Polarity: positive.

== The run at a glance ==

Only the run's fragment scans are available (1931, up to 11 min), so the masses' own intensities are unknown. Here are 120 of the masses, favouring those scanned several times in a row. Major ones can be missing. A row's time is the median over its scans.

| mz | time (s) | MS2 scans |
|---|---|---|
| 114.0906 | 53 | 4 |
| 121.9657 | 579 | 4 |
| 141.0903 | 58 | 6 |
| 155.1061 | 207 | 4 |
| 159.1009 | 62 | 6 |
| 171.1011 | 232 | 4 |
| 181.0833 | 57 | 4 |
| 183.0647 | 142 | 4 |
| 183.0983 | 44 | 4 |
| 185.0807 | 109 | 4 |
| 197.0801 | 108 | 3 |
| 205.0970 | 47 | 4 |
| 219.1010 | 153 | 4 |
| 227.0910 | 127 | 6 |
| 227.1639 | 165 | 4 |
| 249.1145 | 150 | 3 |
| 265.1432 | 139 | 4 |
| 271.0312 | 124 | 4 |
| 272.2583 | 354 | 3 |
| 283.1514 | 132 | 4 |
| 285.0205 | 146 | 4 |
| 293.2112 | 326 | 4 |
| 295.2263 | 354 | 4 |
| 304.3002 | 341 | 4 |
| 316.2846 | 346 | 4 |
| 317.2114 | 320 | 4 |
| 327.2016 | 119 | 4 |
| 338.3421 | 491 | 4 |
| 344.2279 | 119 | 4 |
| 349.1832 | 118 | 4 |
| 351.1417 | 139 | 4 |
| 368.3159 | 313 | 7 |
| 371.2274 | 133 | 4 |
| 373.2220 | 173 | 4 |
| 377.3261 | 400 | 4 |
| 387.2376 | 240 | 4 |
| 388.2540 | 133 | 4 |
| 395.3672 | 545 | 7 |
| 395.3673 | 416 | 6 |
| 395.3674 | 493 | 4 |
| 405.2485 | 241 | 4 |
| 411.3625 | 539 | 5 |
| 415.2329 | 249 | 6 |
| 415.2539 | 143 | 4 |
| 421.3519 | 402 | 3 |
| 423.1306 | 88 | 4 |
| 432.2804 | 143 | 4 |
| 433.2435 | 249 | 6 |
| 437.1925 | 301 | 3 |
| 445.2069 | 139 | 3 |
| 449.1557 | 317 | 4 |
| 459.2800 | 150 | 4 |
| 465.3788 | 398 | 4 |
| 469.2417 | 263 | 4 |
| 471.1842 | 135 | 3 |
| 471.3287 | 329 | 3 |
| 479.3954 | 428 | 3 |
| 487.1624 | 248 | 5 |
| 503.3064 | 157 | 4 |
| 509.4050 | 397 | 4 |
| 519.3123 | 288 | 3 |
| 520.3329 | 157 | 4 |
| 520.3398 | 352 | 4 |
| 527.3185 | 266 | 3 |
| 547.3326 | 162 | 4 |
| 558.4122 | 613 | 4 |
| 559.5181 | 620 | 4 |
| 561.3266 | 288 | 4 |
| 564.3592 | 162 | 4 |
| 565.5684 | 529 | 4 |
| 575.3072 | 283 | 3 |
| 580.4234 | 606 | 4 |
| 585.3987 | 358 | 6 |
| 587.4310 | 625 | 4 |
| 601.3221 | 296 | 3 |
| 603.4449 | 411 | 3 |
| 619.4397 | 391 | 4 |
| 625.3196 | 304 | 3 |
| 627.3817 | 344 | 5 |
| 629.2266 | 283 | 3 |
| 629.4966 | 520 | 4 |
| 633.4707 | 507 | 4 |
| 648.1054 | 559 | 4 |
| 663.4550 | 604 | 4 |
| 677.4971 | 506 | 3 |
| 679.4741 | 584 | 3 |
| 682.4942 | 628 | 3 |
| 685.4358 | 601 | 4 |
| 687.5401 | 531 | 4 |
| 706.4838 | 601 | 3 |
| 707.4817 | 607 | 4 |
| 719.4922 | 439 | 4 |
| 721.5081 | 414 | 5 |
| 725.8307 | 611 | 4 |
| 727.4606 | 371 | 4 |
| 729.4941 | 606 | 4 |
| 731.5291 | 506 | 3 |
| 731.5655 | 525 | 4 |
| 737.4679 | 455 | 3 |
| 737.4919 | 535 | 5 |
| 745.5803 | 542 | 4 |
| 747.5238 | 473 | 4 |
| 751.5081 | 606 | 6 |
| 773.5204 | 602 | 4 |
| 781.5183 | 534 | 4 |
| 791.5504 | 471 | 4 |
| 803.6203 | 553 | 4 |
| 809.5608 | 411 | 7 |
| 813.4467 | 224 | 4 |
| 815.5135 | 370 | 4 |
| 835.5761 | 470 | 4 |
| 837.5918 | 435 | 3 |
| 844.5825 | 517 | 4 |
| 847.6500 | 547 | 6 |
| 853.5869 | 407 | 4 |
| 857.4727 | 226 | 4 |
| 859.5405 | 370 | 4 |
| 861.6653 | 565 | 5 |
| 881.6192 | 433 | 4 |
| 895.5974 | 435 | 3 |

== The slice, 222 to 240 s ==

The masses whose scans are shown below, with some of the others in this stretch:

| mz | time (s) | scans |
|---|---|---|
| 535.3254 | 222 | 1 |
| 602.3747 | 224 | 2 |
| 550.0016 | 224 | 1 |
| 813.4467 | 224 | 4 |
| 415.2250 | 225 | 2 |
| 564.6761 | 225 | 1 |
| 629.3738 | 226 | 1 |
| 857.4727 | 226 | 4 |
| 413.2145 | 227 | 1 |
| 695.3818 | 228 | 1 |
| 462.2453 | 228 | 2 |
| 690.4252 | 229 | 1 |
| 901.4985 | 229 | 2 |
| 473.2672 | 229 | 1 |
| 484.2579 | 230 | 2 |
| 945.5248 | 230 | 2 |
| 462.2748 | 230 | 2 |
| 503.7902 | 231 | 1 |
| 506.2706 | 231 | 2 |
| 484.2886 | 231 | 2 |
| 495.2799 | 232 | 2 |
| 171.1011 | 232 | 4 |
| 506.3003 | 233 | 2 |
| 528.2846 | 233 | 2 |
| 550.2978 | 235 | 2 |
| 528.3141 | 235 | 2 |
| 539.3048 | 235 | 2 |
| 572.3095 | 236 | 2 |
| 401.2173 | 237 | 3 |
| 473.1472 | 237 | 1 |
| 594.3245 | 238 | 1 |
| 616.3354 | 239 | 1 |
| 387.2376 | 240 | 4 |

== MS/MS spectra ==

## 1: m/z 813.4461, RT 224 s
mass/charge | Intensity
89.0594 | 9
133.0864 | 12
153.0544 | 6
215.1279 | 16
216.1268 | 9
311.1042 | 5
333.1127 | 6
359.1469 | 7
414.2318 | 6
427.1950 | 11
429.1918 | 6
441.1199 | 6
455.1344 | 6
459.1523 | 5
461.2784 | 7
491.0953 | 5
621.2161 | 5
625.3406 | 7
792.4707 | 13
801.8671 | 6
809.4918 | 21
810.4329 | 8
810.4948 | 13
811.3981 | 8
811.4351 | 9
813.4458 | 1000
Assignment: Small ions: 153.0544 C8H9O3+, 89.0594 C4H9O2+. Commonly read as 89.0594 (polyethylene glycol unit), though other structures fit. No confident formula. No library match.

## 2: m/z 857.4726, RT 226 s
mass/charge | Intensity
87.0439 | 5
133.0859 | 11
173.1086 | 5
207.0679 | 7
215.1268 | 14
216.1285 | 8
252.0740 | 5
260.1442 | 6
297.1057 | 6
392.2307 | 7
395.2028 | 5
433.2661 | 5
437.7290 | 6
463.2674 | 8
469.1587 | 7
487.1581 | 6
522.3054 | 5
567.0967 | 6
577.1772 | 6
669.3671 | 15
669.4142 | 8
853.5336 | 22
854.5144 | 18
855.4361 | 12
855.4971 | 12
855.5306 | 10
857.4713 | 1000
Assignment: Small ions: 133.0859 C6H13O3+, 87.0439 C4H7O2+. Commonly read as 133.0859 (polyethylene glycol unit), though other structures fit. No confident formula. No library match.

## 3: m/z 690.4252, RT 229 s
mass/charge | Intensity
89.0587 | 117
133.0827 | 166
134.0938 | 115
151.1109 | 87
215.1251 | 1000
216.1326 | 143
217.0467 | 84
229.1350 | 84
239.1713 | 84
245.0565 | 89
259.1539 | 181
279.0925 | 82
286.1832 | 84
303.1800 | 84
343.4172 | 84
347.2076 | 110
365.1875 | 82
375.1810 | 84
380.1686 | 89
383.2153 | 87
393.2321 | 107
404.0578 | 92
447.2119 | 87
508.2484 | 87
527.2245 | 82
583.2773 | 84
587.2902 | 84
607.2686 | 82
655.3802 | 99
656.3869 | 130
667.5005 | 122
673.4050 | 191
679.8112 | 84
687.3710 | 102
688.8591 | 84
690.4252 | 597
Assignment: Ion formula C31H64NO15+; adduct and structure open. A better scan would help confirm this.

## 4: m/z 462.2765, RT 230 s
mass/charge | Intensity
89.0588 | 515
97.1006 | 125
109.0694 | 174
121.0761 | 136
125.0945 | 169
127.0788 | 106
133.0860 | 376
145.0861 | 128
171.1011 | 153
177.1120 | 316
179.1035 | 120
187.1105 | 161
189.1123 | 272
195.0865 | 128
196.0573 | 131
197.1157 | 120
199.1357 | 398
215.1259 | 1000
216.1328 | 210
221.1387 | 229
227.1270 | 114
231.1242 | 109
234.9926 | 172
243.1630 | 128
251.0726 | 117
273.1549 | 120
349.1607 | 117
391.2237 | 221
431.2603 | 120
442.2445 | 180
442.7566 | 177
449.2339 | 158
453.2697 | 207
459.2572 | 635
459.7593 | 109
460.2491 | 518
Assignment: Small ions: 171.1011 C9H15O3+, 145.0861 C7H13O3+, 133.0860 C6H13O3+, 121.0761 C7H9N2+, 97.1006 C7H13+, 89.0588 C4H9O2+. Commonly read as 133.0860 (polyethylene glycol unit), 89.0588 (polyethylene glycol unit), though other structures fit. No confident formula. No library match.

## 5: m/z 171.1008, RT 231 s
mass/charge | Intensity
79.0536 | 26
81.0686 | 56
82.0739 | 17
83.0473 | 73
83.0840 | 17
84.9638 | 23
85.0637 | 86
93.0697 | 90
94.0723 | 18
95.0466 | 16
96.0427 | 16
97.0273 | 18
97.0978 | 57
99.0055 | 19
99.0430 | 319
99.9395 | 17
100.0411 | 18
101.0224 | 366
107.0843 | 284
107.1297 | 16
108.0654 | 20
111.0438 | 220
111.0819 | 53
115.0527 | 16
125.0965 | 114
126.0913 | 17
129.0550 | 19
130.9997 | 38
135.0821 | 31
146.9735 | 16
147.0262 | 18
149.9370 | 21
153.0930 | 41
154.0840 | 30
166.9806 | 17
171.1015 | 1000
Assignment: Likely formula C9H14O3 ([M+H]+, ion C9H15O3+). A better scan would help confirm this.
Assigned peaks:
- 171.1015 precursor
- 129.0550 C6H9O3+
- 125.0965 C8H13O+
- 111.0438 C6H7O2+
- 107.0843 C8H11+
- 101.0224 C4H5O3+
- 99.0430 C5H7O2+
- 97.0273 C5H5O2+
- 93.0697 C7H9+
- 85.0637 C5H9O+
- 81.0686 C6H9+
- 79.0536 C6H7+
Candidates for C9H14O3 [M+H]+, with the chance of each:
- 4-methoxy-2-propyl-2,3-dihydropyran-6-one, CCCC1CC(OC)=CC(=O)O1: 0.10
- none of these: 0.90

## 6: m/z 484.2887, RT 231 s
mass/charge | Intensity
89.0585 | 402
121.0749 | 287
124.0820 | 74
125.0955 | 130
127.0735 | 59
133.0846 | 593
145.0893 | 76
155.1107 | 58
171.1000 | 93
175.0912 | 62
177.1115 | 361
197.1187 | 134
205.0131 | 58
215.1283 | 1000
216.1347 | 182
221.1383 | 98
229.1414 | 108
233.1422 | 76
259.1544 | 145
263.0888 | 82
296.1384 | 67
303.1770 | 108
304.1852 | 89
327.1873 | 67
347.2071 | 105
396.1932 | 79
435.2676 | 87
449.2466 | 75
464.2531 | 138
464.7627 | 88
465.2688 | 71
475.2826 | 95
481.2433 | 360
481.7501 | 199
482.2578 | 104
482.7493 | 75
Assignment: Ion formula probably C25H42NO8+. A better scan would help confirm this.

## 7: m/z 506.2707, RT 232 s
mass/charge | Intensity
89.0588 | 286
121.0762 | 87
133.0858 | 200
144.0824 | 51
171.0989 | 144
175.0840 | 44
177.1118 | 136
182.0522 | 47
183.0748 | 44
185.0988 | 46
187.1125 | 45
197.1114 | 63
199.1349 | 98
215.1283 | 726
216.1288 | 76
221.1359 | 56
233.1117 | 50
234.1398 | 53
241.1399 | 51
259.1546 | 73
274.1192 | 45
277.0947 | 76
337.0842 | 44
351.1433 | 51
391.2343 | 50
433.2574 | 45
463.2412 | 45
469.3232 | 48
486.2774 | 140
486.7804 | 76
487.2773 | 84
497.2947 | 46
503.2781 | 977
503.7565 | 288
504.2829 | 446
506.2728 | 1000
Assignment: Ion formula probably C25H41NNaO8+. This ion alone may not settle the call.

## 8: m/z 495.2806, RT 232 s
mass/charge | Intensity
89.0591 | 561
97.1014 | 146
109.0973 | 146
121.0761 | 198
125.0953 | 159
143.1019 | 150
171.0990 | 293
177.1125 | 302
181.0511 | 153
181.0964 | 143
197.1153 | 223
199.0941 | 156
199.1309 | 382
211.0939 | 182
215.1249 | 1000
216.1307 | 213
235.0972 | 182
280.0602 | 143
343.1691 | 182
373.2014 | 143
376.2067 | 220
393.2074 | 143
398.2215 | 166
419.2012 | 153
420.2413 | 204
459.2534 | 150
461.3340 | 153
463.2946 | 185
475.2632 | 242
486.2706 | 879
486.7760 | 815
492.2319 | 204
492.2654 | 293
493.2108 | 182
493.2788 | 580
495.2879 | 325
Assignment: Ion formula probably C23H43O11+. A better scan would help confirm this. Some main peaks are unassigned, so the spectrum may be mixed.

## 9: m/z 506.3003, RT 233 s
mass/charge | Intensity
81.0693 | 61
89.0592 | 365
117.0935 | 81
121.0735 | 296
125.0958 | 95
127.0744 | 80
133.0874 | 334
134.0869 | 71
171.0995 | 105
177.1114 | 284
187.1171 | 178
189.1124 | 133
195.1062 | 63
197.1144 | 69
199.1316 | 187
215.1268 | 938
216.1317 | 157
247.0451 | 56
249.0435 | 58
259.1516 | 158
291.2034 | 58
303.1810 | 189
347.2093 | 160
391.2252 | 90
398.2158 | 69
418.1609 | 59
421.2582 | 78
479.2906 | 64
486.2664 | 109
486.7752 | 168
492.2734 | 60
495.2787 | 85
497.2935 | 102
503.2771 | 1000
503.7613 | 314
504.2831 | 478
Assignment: Small ions: 125.0958 C8H13O+, 89.0592 C4H9O2+, 81.0693 C6H9+. Commonly read as 89.0592 (polyethylene glycol unit), though other structures fit. No confident formula. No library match.

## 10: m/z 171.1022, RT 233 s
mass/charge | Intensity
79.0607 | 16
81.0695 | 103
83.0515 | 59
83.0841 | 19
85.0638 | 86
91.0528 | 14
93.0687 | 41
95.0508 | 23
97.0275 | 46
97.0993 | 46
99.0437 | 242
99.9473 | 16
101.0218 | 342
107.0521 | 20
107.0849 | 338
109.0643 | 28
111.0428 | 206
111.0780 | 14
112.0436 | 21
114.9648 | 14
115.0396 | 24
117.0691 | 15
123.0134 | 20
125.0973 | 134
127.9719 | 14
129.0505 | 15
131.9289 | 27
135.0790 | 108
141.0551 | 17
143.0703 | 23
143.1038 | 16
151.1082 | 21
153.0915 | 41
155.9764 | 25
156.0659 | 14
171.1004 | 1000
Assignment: Likely formula C9H14O3 ([M+H]+, ion C9H15O3+). A better scan would help confirm this.
Assigned peaks:
- 171.1004 precursor
- 143.0703 C7H11O3+
- 135.0790 C9H11O+
- 117.0691 C9H9+
- 111.0428 C6H7O2+
- 109.0643 C7H9O+
- 107.0849 C8H11+
- 99.0437 C5H7O2+
- 97.0275 C5H5O2+
- 93.0687 C7H9+
- 85.0638 C5H9O+
- 81.0695 C6H9+
Candidates for C9H14O3 [M+H]+, with the chance of each:
- 4-methoxy-2-propyl-2,3-dihydropyran-6-one, CCCC1CC(OC)=CC(=O)O1: 0.10
- none of these: 0.90

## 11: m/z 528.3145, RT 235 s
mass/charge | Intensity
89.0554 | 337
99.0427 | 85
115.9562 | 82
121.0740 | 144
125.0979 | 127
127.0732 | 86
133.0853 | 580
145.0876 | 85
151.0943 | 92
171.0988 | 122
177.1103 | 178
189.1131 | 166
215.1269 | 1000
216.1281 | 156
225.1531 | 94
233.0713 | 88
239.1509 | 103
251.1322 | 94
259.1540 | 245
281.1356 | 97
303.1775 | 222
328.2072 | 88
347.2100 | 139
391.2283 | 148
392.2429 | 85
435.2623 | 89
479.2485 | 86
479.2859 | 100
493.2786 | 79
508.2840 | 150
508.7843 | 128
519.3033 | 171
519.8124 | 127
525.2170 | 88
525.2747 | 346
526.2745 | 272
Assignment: Small ions: 133.0853 C6H13O3+. Commonly read as 133.0853 (polyethylene glycol unit), though other structures fit. No confident formula. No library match.

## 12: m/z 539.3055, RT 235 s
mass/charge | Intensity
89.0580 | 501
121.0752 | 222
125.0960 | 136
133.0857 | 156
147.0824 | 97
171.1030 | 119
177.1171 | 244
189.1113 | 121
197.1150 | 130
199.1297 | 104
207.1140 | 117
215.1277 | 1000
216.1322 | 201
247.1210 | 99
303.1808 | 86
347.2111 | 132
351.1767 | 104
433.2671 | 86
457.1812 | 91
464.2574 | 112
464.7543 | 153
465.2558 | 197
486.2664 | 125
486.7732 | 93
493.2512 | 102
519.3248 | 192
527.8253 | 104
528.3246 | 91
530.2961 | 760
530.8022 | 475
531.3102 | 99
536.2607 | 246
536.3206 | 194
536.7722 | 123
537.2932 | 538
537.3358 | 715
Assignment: Small ions: 133.0857 C6H13O3+, 125.0960 C8H13O+, 121.0752 C7H9N2+. Commonly read as 133.0857 (polyethylene glycol unit), though other structures fit. No confident formula. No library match.

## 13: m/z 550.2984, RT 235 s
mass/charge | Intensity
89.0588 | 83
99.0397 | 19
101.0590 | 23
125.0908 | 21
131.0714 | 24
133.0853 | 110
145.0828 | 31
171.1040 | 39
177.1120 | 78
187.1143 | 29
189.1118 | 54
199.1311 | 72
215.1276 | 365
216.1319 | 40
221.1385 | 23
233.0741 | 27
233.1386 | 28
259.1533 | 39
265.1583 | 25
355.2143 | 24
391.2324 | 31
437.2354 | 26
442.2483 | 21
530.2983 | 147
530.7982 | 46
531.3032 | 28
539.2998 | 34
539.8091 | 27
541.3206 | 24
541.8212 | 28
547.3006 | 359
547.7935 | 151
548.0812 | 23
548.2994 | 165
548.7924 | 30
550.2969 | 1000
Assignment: Small ions: 133.0853 C6H13O3+, 89.0588 C4H9O2+. Commonly read as 133.0853 (polyethylene glycol unit), 89.0588 (polyethylene glycol unit), though other structures fit. No confident formula. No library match.

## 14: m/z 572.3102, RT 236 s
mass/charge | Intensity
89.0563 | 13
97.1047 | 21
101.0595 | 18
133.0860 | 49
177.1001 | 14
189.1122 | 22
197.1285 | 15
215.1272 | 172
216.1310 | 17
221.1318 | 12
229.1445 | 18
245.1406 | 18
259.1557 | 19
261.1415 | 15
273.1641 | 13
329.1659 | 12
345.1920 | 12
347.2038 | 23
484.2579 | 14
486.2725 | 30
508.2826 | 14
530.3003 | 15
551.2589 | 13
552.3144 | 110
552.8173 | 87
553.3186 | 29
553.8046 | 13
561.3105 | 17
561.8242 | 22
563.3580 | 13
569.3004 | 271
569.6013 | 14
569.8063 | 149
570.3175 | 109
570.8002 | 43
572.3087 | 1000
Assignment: Small ions: 133.0860 C6H13O3+, 101.0595 C5H9O2+. Commonly read as 133.0860 (polyethylene glycol unit), though other structures fit. No confident formula. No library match.

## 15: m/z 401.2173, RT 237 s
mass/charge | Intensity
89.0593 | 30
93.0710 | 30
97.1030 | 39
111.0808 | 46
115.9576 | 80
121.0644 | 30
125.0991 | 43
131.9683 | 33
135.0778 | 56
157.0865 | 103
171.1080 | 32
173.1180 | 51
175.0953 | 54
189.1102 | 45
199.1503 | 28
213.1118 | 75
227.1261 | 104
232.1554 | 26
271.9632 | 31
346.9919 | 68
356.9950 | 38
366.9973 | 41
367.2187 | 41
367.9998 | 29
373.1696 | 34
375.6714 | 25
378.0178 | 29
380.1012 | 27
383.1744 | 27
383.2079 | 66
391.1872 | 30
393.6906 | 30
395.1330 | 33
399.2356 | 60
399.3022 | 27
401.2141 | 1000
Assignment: Ion formula probably C20H33O8+.

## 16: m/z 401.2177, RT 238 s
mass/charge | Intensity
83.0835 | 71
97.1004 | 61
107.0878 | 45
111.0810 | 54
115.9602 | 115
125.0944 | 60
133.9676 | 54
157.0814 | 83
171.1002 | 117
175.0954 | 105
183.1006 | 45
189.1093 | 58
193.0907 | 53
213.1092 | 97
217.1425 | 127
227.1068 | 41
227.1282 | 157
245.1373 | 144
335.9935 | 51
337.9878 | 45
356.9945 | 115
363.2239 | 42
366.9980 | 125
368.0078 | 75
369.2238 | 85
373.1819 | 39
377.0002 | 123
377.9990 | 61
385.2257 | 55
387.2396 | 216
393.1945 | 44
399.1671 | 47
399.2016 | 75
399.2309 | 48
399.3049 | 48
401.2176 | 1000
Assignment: Ion formula probably C20H33O8+. A better scan would help confirm this.

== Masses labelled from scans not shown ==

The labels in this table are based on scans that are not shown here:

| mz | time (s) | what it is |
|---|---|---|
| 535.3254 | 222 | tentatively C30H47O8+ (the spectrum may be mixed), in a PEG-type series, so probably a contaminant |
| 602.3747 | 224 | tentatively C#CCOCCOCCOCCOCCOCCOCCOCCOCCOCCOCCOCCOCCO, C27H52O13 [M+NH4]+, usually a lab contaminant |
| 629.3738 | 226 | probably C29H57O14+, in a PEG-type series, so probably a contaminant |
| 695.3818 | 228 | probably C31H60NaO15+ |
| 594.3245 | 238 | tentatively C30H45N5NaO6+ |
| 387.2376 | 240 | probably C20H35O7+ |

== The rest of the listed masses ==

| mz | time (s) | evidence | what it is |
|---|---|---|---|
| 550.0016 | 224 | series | likely an ethoxylated polymer, in a series 44.026 Da apart in neutral mass |
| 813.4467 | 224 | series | likely an ethoxylated polymer, in a series 44.026 Da apart in neutral mass |
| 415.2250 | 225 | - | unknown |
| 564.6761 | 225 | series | likely an ethoxylated polymer, in a series 44.026 Da apart in neutral mass |
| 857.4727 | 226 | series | likely an ethoxylated polymer, in a series 44.026 Da apart in neutral mass |
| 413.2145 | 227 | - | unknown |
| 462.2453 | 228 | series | likely an ethoxylated polymer, in a series 44.026 Da apart in neutral mass |
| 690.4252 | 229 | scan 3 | probably C31H64NO15+ |
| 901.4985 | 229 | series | likely an ethoxylated polymer, in a series 44.026 Da apart in neutral mass |
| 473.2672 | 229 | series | likely an ethoxylated polymer, in a series 44.026 Da apart in neutral mass |
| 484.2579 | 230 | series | likely an ethoxylated polymer, in a series 44.026 Da apart in neutral mass |
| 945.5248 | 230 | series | likely an ethoxylated polymer, in a series 44.026 Da apart in neutral mass |
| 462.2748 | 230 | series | likely an ethoxylated polymer, in a series 44.026 Da apart in neutral mass |
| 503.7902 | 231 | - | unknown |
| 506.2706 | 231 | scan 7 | tentatively C25H41NNaO8+, in a PEG-type series, so probably a contaminant |
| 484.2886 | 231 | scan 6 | tentatively C25H42NO8+, in a PEG-type series, so probably a contaminant |
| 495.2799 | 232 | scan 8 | tentatively C23H43O11+ (the spectrum may be mixed), in a PEG-type series, so probably a contaminant |
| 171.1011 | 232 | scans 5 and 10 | probably C9H14O3 [M+H]+ |
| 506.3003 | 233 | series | likely an ethoxylated polymer, in a series 44.026 Da apart in neutral mass |
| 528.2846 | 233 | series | likely an ethoxylated polymer, in a series 44.026 Da apart in neutral mass |
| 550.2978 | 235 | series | likely an ethoxylated polymer, in a series 44.026 Da apart in neutral mass |
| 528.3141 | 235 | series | likely an ethoxylated polymer, in a series 44.026 Da apart in neutral mass |
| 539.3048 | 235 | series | likely an ethoxylated polymer, in a series 44.026 Da apart in neutral mass |
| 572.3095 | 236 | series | likely an ethoxylated polymer, in a series 44.026 Da apart in neutral mass |
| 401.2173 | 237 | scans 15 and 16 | tentatively C20H33O8+ |
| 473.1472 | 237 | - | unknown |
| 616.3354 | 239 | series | likely an ethoxylated polymer, in a series 44.026 Da apart in neutral mass |